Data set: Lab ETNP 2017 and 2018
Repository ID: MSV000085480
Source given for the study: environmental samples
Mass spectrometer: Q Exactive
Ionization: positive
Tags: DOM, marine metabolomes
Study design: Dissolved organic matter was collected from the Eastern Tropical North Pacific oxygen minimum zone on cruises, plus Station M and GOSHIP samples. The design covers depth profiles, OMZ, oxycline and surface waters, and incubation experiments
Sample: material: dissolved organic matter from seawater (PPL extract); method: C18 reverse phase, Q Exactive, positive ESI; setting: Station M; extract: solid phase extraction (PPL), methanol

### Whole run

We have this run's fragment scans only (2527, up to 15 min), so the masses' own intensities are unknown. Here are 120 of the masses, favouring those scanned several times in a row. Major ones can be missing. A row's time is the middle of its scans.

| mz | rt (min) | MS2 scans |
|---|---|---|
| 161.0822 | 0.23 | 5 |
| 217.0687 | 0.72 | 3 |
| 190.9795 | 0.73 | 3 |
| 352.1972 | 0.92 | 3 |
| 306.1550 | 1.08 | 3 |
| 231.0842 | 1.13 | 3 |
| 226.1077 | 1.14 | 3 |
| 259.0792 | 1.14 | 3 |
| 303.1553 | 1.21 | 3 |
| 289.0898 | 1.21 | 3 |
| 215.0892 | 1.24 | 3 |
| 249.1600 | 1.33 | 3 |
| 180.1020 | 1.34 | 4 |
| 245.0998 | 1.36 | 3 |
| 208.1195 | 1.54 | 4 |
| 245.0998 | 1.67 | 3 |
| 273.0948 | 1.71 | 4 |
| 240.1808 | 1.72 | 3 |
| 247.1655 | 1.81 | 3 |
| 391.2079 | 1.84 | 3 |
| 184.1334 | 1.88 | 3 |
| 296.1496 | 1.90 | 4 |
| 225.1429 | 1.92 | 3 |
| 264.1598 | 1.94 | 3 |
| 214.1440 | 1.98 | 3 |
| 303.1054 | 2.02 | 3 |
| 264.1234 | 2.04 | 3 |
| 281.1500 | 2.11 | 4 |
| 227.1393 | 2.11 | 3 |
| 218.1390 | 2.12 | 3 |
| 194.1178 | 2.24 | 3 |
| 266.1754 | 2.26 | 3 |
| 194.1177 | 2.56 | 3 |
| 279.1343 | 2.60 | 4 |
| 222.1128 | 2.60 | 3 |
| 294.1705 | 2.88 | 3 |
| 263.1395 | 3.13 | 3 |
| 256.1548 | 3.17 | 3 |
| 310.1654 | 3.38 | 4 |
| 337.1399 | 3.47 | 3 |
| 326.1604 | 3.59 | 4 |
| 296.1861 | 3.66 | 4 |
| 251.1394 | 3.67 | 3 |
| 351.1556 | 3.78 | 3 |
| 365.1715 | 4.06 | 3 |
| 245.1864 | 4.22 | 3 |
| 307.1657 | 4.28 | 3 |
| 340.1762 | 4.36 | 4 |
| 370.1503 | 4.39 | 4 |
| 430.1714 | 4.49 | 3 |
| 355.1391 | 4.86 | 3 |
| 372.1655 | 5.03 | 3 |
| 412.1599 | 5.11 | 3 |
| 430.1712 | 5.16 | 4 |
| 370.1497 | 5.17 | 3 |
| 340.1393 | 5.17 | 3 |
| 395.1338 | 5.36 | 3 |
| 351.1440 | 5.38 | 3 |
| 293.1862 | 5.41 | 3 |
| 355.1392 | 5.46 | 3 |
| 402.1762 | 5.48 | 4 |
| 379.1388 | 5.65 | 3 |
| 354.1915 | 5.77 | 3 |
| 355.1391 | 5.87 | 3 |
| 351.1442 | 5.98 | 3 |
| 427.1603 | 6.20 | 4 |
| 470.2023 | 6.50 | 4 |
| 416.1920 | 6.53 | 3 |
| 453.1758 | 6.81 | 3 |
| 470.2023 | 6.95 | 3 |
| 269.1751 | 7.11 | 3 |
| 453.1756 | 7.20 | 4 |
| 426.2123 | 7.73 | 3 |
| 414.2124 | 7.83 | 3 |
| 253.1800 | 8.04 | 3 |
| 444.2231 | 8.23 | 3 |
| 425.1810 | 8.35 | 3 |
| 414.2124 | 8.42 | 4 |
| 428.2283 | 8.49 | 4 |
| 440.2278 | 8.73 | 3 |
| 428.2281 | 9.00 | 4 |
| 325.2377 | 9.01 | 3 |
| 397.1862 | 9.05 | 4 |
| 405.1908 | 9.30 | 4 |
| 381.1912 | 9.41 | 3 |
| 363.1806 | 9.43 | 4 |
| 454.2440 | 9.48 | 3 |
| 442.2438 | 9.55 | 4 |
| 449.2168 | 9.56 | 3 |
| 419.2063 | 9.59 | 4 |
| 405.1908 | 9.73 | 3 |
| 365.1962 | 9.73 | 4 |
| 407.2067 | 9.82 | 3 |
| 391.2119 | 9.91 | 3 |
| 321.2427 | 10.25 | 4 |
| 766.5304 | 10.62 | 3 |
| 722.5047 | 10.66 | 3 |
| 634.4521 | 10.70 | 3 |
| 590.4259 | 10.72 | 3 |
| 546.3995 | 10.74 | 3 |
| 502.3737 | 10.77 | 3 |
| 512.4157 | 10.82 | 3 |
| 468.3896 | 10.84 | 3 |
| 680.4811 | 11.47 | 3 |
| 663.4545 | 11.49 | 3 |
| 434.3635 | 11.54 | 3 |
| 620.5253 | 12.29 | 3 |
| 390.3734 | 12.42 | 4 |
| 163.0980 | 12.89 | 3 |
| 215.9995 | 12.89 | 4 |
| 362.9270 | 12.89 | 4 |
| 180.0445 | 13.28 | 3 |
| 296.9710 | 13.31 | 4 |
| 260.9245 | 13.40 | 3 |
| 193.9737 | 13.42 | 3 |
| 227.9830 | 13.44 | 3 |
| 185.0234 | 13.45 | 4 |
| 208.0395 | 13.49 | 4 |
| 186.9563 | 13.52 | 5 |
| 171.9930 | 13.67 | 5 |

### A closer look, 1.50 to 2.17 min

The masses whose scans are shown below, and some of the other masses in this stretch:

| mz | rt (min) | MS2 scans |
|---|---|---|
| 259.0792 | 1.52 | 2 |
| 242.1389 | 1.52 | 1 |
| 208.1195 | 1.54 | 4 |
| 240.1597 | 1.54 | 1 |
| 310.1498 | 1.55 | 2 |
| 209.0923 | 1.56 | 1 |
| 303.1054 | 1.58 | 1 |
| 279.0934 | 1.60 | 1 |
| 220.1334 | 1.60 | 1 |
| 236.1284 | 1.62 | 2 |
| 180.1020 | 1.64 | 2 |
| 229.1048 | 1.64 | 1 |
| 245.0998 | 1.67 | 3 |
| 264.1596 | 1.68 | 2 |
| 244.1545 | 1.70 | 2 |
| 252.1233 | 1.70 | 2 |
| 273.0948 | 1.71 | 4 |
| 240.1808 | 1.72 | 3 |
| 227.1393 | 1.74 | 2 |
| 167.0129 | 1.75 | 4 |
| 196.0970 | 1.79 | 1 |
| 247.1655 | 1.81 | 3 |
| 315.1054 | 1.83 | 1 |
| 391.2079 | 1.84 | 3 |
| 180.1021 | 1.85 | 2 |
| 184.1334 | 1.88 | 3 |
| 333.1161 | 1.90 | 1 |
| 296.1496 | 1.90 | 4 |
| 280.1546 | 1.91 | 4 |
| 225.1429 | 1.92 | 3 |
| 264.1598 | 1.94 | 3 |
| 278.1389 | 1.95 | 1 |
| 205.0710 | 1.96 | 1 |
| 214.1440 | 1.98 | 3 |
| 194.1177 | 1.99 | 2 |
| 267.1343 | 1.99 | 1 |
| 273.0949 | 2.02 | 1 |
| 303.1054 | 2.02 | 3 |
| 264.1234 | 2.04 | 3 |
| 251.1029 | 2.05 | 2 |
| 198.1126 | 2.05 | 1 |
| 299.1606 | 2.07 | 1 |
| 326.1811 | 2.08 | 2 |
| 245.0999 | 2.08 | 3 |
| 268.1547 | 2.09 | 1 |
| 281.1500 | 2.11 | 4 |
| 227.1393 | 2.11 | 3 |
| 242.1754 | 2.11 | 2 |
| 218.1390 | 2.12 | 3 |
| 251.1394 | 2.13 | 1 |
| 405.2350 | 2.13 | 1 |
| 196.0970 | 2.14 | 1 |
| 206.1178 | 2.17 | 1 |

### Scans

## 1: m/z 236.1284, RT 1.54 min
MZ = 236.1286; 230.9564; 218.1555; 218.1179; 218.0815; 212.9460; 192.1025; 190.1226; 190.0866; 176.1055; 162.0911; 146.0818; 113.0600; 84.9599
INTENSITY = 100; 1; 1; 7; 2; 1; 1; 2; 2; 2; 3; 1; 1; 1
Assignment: Composition C13H18NO3+; not identified further. Estimated probability 0.98.
Fragment ions: 113.0600 = C6H9O2+; 146.0818 = C6H12NO3+ (loss of C7H6); 162.0911 = C10H12NO+ (loss of C3H6O2); 190.0866 = C11H12NO2+ (loss of C2H6O); 190.1226 = C12H16NO+ (loss of CH2O2); 192.1025 = C11H14NO2+ (loss of C2H4O); 218.1179 = C13H16NO2+ (loss of H2O); 236.1286 = C13H18NO3+ precursor

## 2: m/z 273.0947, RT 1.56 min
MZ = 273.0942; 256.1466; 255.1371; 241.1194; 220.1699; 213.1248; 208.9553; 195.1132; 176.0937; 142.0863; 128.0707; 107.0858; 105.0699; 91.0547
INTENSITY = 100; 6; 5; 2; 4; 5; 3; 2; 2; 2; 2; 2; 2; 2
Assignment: Fragments with one fitting formula: 142.0863 C7H12NO2+, 128.0707 C6H10NO2+, 107.0858 C8H11+, 105.0699 C8H9+, 91.0547 C7H7+. Commonly read as 91.0547 (benzyl or tropylium), though other structures fit.

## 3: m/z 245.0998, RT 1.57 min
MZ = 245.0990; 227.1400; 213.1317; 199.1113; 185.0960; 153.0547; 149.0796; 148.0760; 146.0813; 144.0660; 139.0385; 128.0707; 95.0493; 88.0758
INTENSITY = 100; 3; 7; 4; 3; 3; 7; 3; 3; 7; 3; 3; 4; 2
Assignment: Fragments with one fitting formula: 128.0707 C6H10NO2+, 95.0493 C6H7O+, 88.0758 C4H10NO+.

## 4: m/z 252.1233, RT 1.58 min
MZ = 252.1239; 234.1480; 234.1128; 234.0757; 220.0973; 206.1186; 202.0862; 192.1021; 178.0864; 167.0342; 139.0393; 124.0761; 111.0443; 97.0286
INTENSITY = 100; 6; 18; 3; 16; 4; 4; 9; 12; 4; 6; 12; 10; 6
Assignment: Composition C13H18NO4+; not identified further. Estimated probability 0.99.
Fragment ions: 97.0286 = C5H5O2+; 111.0443 = C6H7O2+; 124.0761 = C7H10NO+; 139.0393 = C7H7O3+; 167.0342 = C8H7O4+ (loss of C5H11N); 178.0864 = C10H12NO2+ (loss of C3H6O2); 192.1021 = C11H14NO2+ (loss of C2H4O2); 202.0862 = C12H12NO2+; 206.1186 = C12H16NO2+ (loss of CH2O2); 220.0973 = C12H14NO3+ (loss of CH4O); 234.1128 = C13H16NO3+ (loss of H2O); 252.1239 = C13H18NO4+ precursor

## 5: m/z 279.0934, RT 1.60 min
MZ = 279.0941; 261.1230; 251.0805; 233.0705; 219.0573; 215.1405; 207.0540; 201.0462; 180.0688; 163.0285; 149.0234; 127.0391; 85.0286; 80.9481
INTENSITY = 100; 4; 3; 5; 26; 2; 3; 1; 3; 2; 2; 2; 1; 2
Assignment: Best ion formula, uncertain: C18H16OP+.

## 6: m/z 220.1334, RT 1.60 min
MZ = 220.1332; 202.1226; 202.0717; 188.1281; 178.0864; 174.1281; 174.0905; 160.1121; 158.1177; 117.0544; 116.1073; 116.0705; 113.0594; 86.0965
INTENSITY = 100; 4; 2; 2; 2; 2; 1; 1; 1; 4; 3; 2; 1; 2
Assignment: Ion C13H18NO2+, likely [M+H]+ of C13H17NO2; structure open. Estimated probability 0.84.
Chance of each structure for C13H17NO2 [M+H]+: alminoprofen, C=C(C)CNc1ccc(C(C)C(=O)O)cc1: 45%; Dihydrosecurinine, O=C1CC2=CCC3CC2(O1)C1CCCCN31: 16%; something else: 39%
Fragment ions: 86.0965 = C5H12N+; 113.0594 = C6H9O2+; 116.0705 = C5H10NO2+; 116.1073 = C6H14NO+; 160.1121 = C11H14N+ (loss of C2H4O2); 174.1281 = C12H16N+ (loss of CH2O2); 178.0864 = C10H12NO2+ (loss of C3H6); 202.1226 = C13H16NO+ (loss of H2O); 220.1332 = C13H18NO2+ precursor

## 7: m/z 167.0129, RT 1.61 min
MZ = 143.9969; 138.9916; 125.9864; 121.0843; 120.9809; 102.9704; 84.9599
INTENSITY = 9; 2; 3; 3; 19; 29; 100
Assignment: Likely inorganic or metal-containing ion. Estimated probability 0.80.

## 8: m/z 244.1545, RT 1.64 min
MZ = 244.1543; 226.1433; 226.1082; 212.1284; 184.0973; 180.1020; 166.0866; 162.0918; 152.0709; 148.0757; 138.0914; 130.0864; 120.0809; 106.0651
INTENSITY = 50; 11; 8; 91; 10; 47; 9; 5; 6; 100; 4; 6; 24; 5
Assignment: Composition C12H22NO4+; not identified further. Estimated probability 1.00.
Fragment ions: 106.0651 = C7H8N+; 120.0809 = C8H10N+; 130.0864 = C6H12NO2+; 138.0914 = C8H12NO+; 148.0757 = C9H10NO+; 162.0918 = C10H12NO+; 166.0866 = C9H12NO2+; 180.1020 = C10H14NO2+; 184.0973 = C9H14NO3+ (loss of C3H8O); 212.1284 = C11H18NO3+ (loss of CH4O); 226.1433 = C12H20NO3+ (loss of H2O); 244.1543 = C12H22NO4+ precursor

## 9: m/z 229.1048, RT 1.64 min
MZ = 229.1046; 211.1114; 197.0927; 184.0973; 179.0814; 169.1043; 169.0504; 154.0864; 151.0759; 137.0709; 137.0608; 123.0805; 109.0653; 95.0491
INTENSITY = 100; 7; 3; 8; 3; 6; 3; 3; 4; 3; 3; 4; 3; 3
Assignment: Fragments with one fitting formula: 154.0864 C8H12NO2+, 137.0709 C7H9N2O+.

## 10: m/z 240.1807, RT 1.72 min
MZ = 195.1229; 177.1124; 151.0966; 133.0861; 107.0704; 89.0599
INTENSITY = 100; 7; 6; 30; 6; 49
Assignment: Likely 3,6,9,12-Tetraoxatetradecan-1-ol, CCOCCOCCOCCOCCO (C10H22O5, [M+NH4]+). Estimated probability 0.73.
Chance of each structure for C10H22O5 [M+NH4]+: 3,6,9,12-Tetraoxatetradecan-1-ol, CCOCCOCCOCCOCCO: 73%; something else: 27%
Fragment ions: 89.0599 = C4H9O2+; 107.0704 = C4H11O3+ from *OCCOCCO; 151.0966 = C6H15O4+ from *OCCOCCOCCO; 177.1124 = C8H17O4+; 195.1229 = C8H19O5+ (loss of C2H7N)

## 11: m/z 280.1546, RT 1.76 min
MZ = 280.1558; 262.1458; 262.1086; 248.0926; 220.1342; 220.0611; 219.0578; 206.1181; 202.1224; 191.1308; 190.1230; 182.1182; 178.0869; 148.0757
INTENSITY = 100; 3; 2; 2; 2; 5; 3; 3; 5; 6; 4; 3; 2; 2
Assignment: Composition C15H22NO4+; not identified further. Estimated probability 1.00.
Fragment ions: 148.0757 = C9H10NO+; 178.0869 = C10H12NO2+; 182.1182 = C10H16NO2+ (loss of C5H6O2); 190.1230 = C12H16NO+ (loss of C3H6O3); 191.1308 = C12H17NO+•; 202.1224 = C13H16NO+ (loss of C2H6O3); 206.1181 = C12H16NO2+ (loss of C3H6O2); 220.1342 = C13H18NO2+ (loss of C2H4O2); 280.1558 = C15H22NO4+ precursor

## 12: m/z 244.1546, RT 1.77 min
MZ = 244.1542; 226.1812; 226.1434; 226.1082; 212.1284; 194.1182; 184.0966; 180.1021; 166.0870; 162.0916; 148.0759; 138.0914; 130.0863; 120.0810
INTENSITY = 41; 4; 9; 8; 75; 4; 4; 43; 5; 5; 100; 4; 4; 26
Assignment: Composition C12H22NO4+; not identified further. Estimated probability 1.00.
Fragment ions: 120.0810 = C8H10N+; 138.0914 = C8H12NO+; 148.0759 = C9H10NO+; 162.0916 = C10H12NO+; 166.0870 = C9H12NO2+; 180.1021 = C10H14NO2+; 184.0966 = C9H14NO3+ (loss of C3H8O); 194.1182 = C11H16NO2+; 212.1284 = C11H18NO3+ (loss of CH4O); 226.1434 = C12H20NO3+ (loss of H2O); 244.1542 = C12H22NO4+ precursor

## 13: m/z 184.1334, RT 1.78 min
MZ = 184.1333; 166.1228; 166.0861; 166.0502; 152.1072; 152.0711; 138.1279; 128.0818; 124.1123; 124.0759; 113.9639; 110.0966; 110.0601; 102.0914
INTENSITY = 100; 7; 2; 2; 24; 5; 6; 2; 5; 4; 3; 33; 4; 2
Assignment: Composition C10H18NO2+; not identified further. Estimated probability 1.00.
Fragment ions: 102.0914 = C5H12NO+ (loss of C5H6O); 110.0601 = C6H8NO+ (loss of C4H10O); 110.0966 = C7H12N+ (loss of C3H6O2); 124.0759 = C7H10NO+ (loss of C3H8O); 124.1123 = C8H14N+ (loss of C2H4O2); 138.1279 = C9H16N+ (loss of CH2O2); 152.1072 = C9H14NO+ (loss of CH4O); 166.1228 = C10H16NO+ (loss of H2O); 184.1333 = C10H18NO2+ precursor

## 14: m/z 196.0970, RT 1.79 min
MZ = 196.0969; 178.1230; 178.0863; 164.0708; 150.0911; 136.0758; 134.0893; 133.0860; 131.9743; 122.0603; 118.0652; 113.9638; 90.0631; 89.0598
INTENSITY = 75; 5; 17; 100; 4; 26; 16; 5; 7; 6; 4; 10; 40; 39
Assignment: Composition C10H14NO3+; not identified further. Estimated probability 0.99.
Fragment ions: 89.0598 = C4H9O2+; 122.0603 = C7H8NO+ (loss of C3H6O2); 136.0758 = C8H10NO+ (loss of C2H4O2); 150.0911 = C9H12NO+ (loss of CH2O2); 164.0708 = C9H10NO2+ (loss of CH4O); 178.0863 = C10H12NO2+ (loss of H2O); 196.0969 = C10H14NO3+ precursor

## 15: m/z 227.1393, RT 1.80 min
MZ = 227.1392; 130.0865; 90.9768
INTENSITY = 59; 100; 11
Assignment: Composition C11H19N2O3+; not identified further. Estimated probability 0.99.
Fragment ions: 130.0865 = C6H12NO2+ (loss of C5H7NO); 227.1392 = C11H19N2O3+ precursor

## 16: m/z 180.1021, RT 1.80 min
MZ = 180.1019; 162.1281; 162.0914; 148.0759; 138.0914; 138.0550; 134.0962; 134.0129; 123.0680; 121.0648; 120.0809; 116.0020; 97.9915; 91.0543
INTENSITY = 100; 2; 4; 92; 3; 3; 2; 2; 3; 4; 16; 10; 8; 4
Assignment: Composition C10H14NO2+; not identified further. Estimated probability 1.00.
Fragment ions: 91.0543 = C7H7+ (loss of C3H7NO2); 120.0809 = C8H10N+ (loss of C2H4O2); 121.0648 = C8H9O+ (loss of C2H5NO); 148.0759 = C9H10NO+ (loss of CH4O); 162.0914 = C10H12NO+ (loss of H2O); 180.1019 = C10H14NO2+ precursor

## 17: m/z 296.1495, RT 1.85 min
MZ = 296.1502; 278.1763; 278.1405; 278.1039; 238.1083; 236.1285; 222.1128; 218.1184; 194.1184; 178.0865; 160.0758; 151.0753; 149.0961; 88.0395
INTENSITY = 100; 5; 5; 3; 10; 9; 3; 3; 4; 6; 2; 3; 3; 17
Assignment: Composition C15H22NO5+; not identified further. Estimated probability 0.98.
Fragment ions: 88.0395 = C3H6NO2+; 149.0961 = C10H13O+; 151.0753 = C9H11O2+; 160.0758 = C10H10NO+; 178.0865 = C10H12NO2+; 194.1184 = C11H16NO2+; 218.1184 = C13H16NO2+ (loss of C2H6O3); 222.1128 = C12H16NO3+ (loss of C3H6O2); 236.1285 = C13H18NO3+ (loss of C2H4O2); 238.1083 = C12H16NO4+ (loss of C3H6O); 296.1502 = C15H22NO5+ precursor

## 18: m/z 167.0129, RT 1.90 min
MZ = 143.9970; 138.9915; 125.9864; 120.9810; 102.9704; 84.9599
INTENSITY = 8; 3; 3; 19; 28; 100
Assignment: Likely inorganic or metal-containing ion. Estimated probability 0.80.

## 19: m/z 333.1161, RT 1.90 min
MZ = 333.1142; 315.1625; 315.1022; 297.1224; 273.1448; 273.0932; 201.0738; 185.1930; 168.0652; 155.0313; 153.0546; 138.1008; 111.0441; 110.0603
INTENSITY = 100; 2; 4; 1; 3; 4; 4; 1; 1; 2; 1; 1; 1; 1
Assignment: Best ion formula, uncertain: C12H22NaO9+.

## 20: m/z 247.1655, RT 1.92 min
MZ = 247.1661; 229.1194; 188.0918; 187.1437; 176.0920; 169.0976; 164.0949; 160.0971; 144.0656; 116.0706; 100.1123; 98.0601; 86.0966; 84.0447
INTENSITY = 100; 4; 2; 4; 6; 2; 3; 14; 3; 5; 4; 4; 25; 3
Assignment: Ion C11H23N2O4+, likely [M+H]+ of C11H22N2O4; structure open. Estimated probability 0.88.
Fragment ions: 84.0447 = C4H6NO+; 86.0966 = C5H12N+; 98.0601 = C5H8NO+; 100.1123 = C6H14N+; 116.0706 = C5H10NO2+; 144.0656 = C6H10NO3+; 160.0971 = C7H14NO3+ (loss of C4H9NO); 164.0949 = C9H12N2O+•; 169.0976 = C8H13N2O2+; 176.0920 = C7H14NO4+ (loss of C4H9N); 187.1437 = C9H19N2O2+ (loss of C2H4O2); 188.0918 = C8H14NO4+ (loss of C3H9N); 247.1661 = C11H23N2O4+ precursor

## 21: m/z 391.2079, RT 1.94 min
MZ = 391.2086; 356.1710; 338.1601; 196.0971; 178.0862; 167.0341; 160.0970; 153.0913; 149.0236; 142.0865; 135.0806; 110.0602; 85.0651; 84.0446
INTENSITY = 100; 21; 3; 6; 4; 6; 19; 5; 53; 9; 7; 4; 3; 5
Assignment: Best ion formula, uncertain: C17H31N2O8+. Estimated probability 0.87.
Fragment ions: 84.0446 = C4H6NO+; 85.0651 = C5H9O+; 110.0602 = C6H8NO+; 135.0806 = C9H11O+; 142.0865 = C7H12NO2+; 149.0236 = C8H5O3+; 153.0913 = C9H13O2+; 160.0970 = C7H14NO3+; 167.0341 = C8H7O4+; 178.0862 = C10H12NO2+; 196.0971 = C10H14NO3+; 338.1601 = C17H24NO6+ (loss of 2 H2O + NH3); 356.1710 = C17H26NO7+ (loss of H2O + NH3); 391.2086 = C17H31N2O8+ precursor

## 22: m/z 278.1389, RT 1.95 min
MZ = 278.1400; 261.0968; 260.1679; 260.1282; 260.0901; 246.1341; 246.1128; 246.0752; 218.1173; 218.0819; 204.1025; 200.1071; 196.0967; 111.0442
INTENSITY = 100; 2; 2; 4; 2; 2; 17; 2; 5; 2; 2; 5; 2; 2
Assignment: Composition C15H20NO4+; not identified further. Estimated probability 0.99.
Fragment ions: 111.0442 = C6H7O2+; 196.0967 = C10H14NO3+ (loss of C5H6O); 200.1071 = C13H14NO+ (loss of C2H6O3); 204.1025 = C12H14NO2+ (loss of C3H6O2); 218.0819 = C12H12NO3+ (loss of C3H8O); 218.1173 = C13H16NO2+ (loss of C2H4O2); 246.1128 = C14H16NO3+ (loss of CH4O); 260.1282 = C15H18NO3+ (loss of H2O); 278.1400 = C15H20NO4+ precursor

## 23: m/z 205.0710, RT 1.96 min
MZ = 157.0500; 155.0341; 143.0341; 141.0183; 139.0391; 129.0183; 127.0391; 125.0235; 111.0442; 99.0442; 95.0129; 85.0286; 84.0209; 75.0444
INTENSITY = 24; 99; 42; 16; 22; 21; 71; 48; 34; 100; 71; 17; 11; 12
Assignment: Composition C8H13O6+; not identified further. Estimated probability 1.00.
Fragment ions: 75.0444 = C3H7O2+; 85.0286 = C4H5O2+; 95.0129 = C5H3O2+; 99.0442 = C5H7O2+; 111.0442 = C6H7O2+ (loss of C2H6O4); 125.0235 = C6H5O3+; 127.0391 = C6H7O3+ (loss of C2H6O3); 129.0183 = C5H5O4+ (loss of C3H8O2); 139.0391 = C7H7O3+; 141.0183 = C6H5O4+; 143.0341 = C6H7O4+ (loss of C2H6O2); 155.0341 = C7H7O4+; 157.0500 = C7H9O4+ (loss of CH4O2)

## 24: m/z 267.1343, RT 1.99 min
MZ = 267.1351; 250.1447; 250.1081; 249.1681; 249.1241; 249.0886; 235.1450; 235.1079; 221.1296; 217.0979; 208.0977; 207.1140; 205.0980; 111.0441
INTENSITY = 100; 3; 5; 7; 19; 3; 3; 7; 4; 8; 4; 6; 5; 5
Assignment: Ion C13H19N2O4+, likely [M+H]+ of C13H18N2O4; structure open. Estimated probability 0.73.
Fragment ions: 111.0441 = C6H7O2+; 205.0980 = C11H13N2O2+ (loss of C2H6O2); 207.1140 = C11H15N2O2+ (loss of C2H4O2); 208.0977 = C11H14NO3+ (loss of C2H5NO); 217.0979 = C12H13N2O2+; 221.1296 = C12H17N2O2+ (loss of CH2O2); 235.1079 = C12H15N2O3+ (loss of CH4O); 249.1241 = C13H17N2O3+ (loss of H2O); 250.1081 = C13H16NO4+ (loss of NH3); 267.1351 = C13H19N2O4+ precursor

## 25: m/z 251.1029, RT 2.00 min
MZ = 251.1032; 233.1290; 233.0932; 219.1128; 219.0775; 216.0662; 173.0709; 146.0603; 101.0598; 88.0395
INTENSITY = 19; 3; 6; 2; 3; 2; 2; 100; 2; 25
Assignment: Ion C12H15N2O4+, likely [M+H]+ of C12H14N2O4; structure open. Estimated probability 0.79.
Chance of each structure for C12H14N2O4 [M+H]+: COC(=O)C(N)CC1(O)C(=O)Nc2ccccc21 (in silico): 10%; something else: 90%
Fragment ions: 88.0395 = C3H6NO2+; 146.0603 = C9H8NO+; 233.0932 = C12H13N2O3+ (loss of H2O); 251.1032 = C12H15N2O4+ precursor

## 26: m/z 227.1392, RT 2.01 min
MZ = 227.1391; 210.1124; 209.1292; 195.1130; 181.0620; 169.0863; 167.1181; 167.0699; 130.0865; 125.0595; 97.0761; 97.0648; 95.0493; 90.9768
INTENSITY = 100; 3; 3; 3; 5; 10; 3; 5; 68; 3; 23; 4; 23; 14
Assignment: Ion C11H19N2O3+, likely [M+H]+ of C11H18N2O3; structure open. Estimated probability 0.85.
Fragment ions: 95.0493 = C6H7O+; 97.0648 = C6H9O+; 97.0761 = C5H9N2+; 125.0595 = C7H9O2+; 130.0865 = C6H12NO2+ (loss of C5H7NO); 167.0699 = C9H11O3+ (loss of C2H8N2); 167.1181 = C9H15N2O+ (loss of C2H4O2); 169.0863 = C9H13O3+ (loss of C2H6N2); 195.1130 = C10H15N2O2+ (loss of CH4O); 209.1292 = C11H17N2O2+ (loss of H2O); 210.1124 = C11H16NO3+ (loss of NH3); 227.1391 = C11H19N2O3+ precursor

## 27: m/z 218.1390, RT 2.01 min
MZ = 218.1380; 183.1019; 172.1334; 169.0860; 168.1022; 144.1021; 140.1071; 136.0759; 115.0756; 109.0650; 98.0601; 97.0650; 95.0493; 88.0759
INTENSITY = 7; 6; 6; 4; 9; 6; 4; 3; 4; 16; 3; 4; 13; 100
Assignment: Composition C10H20NO4+; not identified further. Estimated probability 1.00.
Fragment ions: 88.0759 = C4H10NO+; 95.0493 = C6H7O+; 109.0650 = C7H9O+; 144.1021 = C7H14NO2+ (loss of C3H6O2); 168.1022 = C9H14NO2+; 169.0860 = C9H13O3+; 172.1334 = C9H18NO2+ (loss of CH2O2); 183.1019 = C10H15O3+ (loss of H2O + NH3); 218.1380 = C10H20NO4+ precursor

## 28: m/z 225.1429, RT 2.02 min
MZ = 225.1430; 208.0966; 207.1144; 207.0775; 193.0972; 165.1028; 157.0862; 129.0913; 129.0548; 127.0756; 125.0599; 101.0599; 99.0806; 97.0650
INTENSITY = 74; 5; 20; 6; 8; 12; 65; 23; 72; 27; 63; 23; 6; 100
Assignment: No annotation.

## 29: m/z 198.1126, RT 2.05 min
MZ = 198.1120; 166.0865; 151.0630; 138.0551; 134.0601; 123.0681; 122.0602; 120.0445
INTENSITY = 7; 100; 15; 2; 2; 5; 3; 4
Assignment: Ion C10H16NO3+, likely [M+H]+ of C10H15NO3; structure open. Estimated probability 0.98.
Fragment ions: 120.0445 = C7H6NO+; 151.0630 = C8H9NO2+•; 166.0865 = C9H12NO2+ (loss of CH4O); 198.1120 = C10H16NO3+ precursor

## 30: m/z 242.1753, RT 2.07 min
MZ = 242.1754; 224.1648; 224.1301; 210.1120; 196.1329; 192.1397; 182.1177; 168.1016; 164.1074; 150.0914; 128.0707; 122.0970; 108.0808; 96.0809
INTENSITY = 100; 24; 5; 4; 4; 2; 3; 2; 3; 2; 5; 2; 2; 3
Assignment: Composition C13H24NO3+; not identified further. Estimated probability 0.98.
Fragment ions: 96.0809 = C6H10N+; 108.0808 = C7H10N+; 122.0970 = C8H12N+; 128.0707 = C6H10NO2+; 164.1074 = C10H14NO+; 168.1016 = C9H14NO2+ (loss of C4H10O); 182.1177 = C10H16NO2+ (loss of C3H8O); 196.1329 = C11H18NO2+ (loss of C2H6O); 224.1648 = C13H22NO2+ (loss of H2O); 242.1754 = C13H24NO3+ precursor

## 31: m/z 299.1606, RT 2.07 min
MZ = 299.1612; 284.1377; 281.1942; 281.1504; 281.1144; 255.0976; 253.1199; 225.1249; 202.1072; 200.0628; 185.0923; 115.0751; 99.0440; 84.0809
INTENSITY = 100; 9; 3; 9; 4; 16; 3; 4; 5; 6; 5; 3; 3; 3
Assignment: Ion C14H23N2O5+, likely [M+H]+ of C14H22N2O5; structure open. Estimated probability 0.74.
Fragment ions: 84.0809 = C5H10N+; 99.0440 = C5H7O2+; 115.0751 = C6H11O2+; 185.0923 = C8H13N2O3+; 202.1072 = C9H16NO4+ (loss of C5H7NO); 255.0976 = C11H15N2O5+ (loss of C3H8); 281.1504 = C14H21N2O4+ (loss of H2O); 284.1377 = C13H20N2O5+•; 299.1612 = C14H23N2O5+ precursor

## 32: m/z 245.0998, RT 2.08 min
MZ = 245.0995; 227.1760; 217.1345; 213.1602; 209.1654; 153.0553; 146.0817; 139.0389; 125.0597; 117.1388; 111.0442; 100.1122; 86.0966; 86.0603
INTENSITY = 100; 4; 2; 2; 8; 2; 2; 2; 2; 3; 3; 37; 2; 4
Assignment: Fragments with one fitting formula: 86.0966 C5H12N+, 86.0603 C4H8NO+.

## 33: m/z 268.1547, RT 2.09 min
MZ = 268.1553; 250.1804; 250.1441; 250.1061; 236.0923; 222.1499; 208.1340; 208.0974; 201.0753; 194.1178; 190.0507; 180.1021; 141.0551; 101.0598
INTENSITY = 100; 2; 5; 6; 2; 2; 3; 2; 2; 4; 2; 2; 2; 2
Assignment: Ion C14H22NO4+, likely [M+H]+ of C14H21NO4; structure open. Estimated probability 0.80.
Chance of each structure for C14H21NO4 [M+H]+: 3,5-diethoxycarbonyl-1,4-dihydrocollidine, CCOC(=O)C1=C(C)NC(C)=C(C(=O)OCC)C1C: 46%; CCCC(=O)C1=C(O)C(C(=O)OC)C(C)(C)CC1=N: 10%; Aspersitin, CCC(C)C(=O)C1=C(N)C(C)(O)C(=O)C(C)=C1OC: 6%; something else: 38%
Fragment ions: 101.0598 = C5H9O2+; 141.0551 = C7H9O3+; 180.1021 = C10H14NO2+ (loss of C4H8O2); 194.1178 = C11H16NO2+ (loss of C3H6O2); 208.0974 = C11H14NO3+ (loss of C3H8O); 208.1340 = C12H18NO2+ (loss of C2H4O2); 222.1499 = C13H20NO2+ (loss of CH2O2); 250.1441 = C14H20NO3+ (loss of H2O); 268.1553 = C14H22NO4+ precursor

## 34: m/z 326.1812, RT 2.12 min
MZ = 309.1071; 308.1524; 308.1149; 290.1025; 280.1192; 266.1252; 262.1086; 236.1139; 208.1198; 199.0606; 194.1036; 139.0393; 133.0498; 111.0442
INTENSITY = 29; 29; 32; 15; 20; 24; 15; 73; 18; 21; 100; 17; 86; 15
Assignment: Fragments with one fitting formula: 133.0498 C5H9O4+, 111.0442 C6H7O2+.

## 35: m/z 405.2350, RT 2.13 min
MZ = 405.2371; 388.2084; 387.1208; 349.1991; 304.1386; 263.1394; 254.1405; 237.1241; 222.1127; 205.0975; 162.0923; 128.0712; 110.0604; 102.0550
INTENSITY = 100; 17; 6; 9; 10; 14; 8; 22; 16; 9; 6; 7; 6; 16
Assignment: Losses from the precursor: NH3 to 388.2084. Formula candidates: C17H33N4O7+ 0.91. Top candidate: [M+H]+ of C17H32N4O7. If C17H33N4O7+: assigned product ions: 388.2084 C17H30N3O7+, 304.1386 C13H22NO7+, 263.1394 C14H19N2O3+, 222.1127 C12H16NO3+, 205.0975 C11H13N2O2+, 162.0923 C10H12NO+, 128.0712 C6H10NO2+, 110.0604 C6H8NO+, 102.0550 C4H8NO2+.

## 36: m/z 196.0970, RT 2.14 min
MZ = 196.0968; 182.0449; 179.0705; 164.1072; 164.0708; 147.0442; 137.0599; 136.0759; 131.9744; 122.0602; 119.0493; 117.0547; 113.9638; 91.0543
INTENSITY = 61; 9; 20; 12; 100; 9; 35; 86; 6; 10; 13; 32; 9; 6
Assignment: Composition C10H14NO3+; not identified further. May be an in-source fragment. Estimated probability 0.90.
Fragment ions: 91.0543 = C7H7+; 117.0547 = C5H9O3+ (loss of C5H5N); 119.0493 = C8H7O+ (loss of C2H7NO2); 122.0602 = C7H8NO+ (loss of C3H6O2); 136.0759 = C8H10NO+ (loss of C2H4O2); 137.0599 = C8H9O2+ (loss of C2H5NO); 147.0442 = C9H7O2+; 164.0708 = C9H10NO2+ (loss of CH4O); 179.0705 = C10H11O3+ (loss of NH3); 196.0968 = C10H14NO3+ precursor

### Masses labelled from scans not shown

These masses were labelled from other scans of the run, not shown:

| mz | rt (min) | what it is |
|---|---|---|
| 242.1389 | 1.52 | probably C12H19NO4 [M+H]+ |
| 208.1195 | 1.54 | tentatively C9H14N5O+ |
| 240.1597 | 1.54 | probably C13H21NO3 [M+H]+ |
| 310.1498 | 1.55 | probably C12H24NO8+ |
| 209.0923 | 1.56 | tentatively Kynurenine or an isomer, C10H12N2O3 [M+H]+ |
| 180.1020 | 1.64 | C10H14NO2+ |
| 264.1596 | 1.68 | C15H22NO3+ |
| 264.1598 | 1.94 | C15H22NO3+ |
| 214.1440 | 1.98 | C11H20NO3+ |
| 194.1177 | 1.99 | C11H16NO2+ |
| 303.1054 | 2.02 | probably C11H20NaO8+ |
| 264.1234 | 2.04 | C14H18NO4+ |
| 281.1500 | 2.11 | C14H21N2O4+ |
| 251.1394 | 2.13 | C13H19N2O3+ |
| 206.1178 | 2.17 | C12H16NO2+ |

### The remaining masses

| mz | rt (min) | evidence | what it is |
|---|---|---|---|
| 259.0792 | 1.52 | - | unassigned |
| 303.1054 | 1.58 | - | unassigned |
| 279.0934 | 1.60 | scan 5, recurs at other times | tentatively C18H16OP+ (perhaps background, or a peak's tail) |
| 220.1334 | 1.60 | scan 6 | probably C13H17NO2 [M+H]+ |
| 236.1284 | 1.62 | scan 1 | C13H18NO3+ |
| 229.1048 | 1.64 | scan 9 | unassigned |
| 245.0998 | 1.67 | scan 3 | unassigned |
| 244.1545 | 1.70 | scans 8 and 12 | C12H22NO4+ |
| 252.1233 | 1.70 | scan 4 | C13H18NO4+ |
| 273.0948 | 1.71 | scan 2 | unassigned |
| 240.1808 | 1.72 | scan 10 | likely 3,6,9,12-Tetraoxatetradecan-1-ol, C10H22O5 [M+NH4]+, usually a lab contaminant |
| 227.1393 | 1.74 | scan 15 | C11H19N2O3+ |
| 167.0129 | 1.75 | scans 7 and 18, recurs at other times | probably an inorganic or metal-containing ion (perhaps background, or a peak's tail) |
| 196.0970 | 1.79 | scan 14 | C10H14NO3+ |
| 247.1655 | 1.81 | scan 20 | probably C11H22N2O4 [M+H]+ |
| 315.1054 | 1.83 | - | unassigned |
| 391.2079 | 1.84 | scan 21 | tentatively C17H31N2O8+ |
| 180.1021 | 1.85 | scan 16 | C10H14NO2+ |
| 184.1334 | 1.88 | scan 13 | C10H18NO2+ |
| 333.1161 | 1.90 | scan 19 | tentatively C12H22NaO9+ |
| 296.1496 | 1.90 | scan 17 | C15H22NO5+ |
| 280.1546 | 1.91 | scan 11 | C15H22NO4+ |
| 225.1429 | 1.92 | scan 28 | unassigned |
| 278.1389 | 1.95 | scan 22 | C15H20NO4+ |
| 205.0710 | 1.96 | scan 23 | C8H13O6+ |
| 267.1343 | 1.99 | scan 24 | probably C13H18N2O4 [M+H]+ |
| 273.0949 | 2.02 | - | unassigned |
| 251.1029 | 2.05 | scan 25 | probably C12H14N2O4 [M+H]+ |
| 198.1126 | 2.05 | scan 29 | probably C10H15NO3 [M+H]+ |
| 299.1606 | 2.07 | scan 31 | probably C14H22N2O5 [M+H]+ |
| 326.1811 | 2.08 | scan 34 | unassigned |
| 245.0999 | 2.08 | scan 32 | unassigned |
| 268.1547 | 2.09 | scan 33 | probably C14H21NO4 [M+H]+ |
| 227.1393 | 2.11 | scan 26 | probably C11H18N2O3 [M+H]+ |
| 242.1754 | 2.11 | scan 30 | C13H24NO3+ |
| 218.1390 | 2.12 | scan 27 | C10H20NO4+ |
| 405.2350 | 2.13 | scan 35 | unassigned |
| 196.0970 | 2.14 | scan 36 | probably C10H14NO3+ |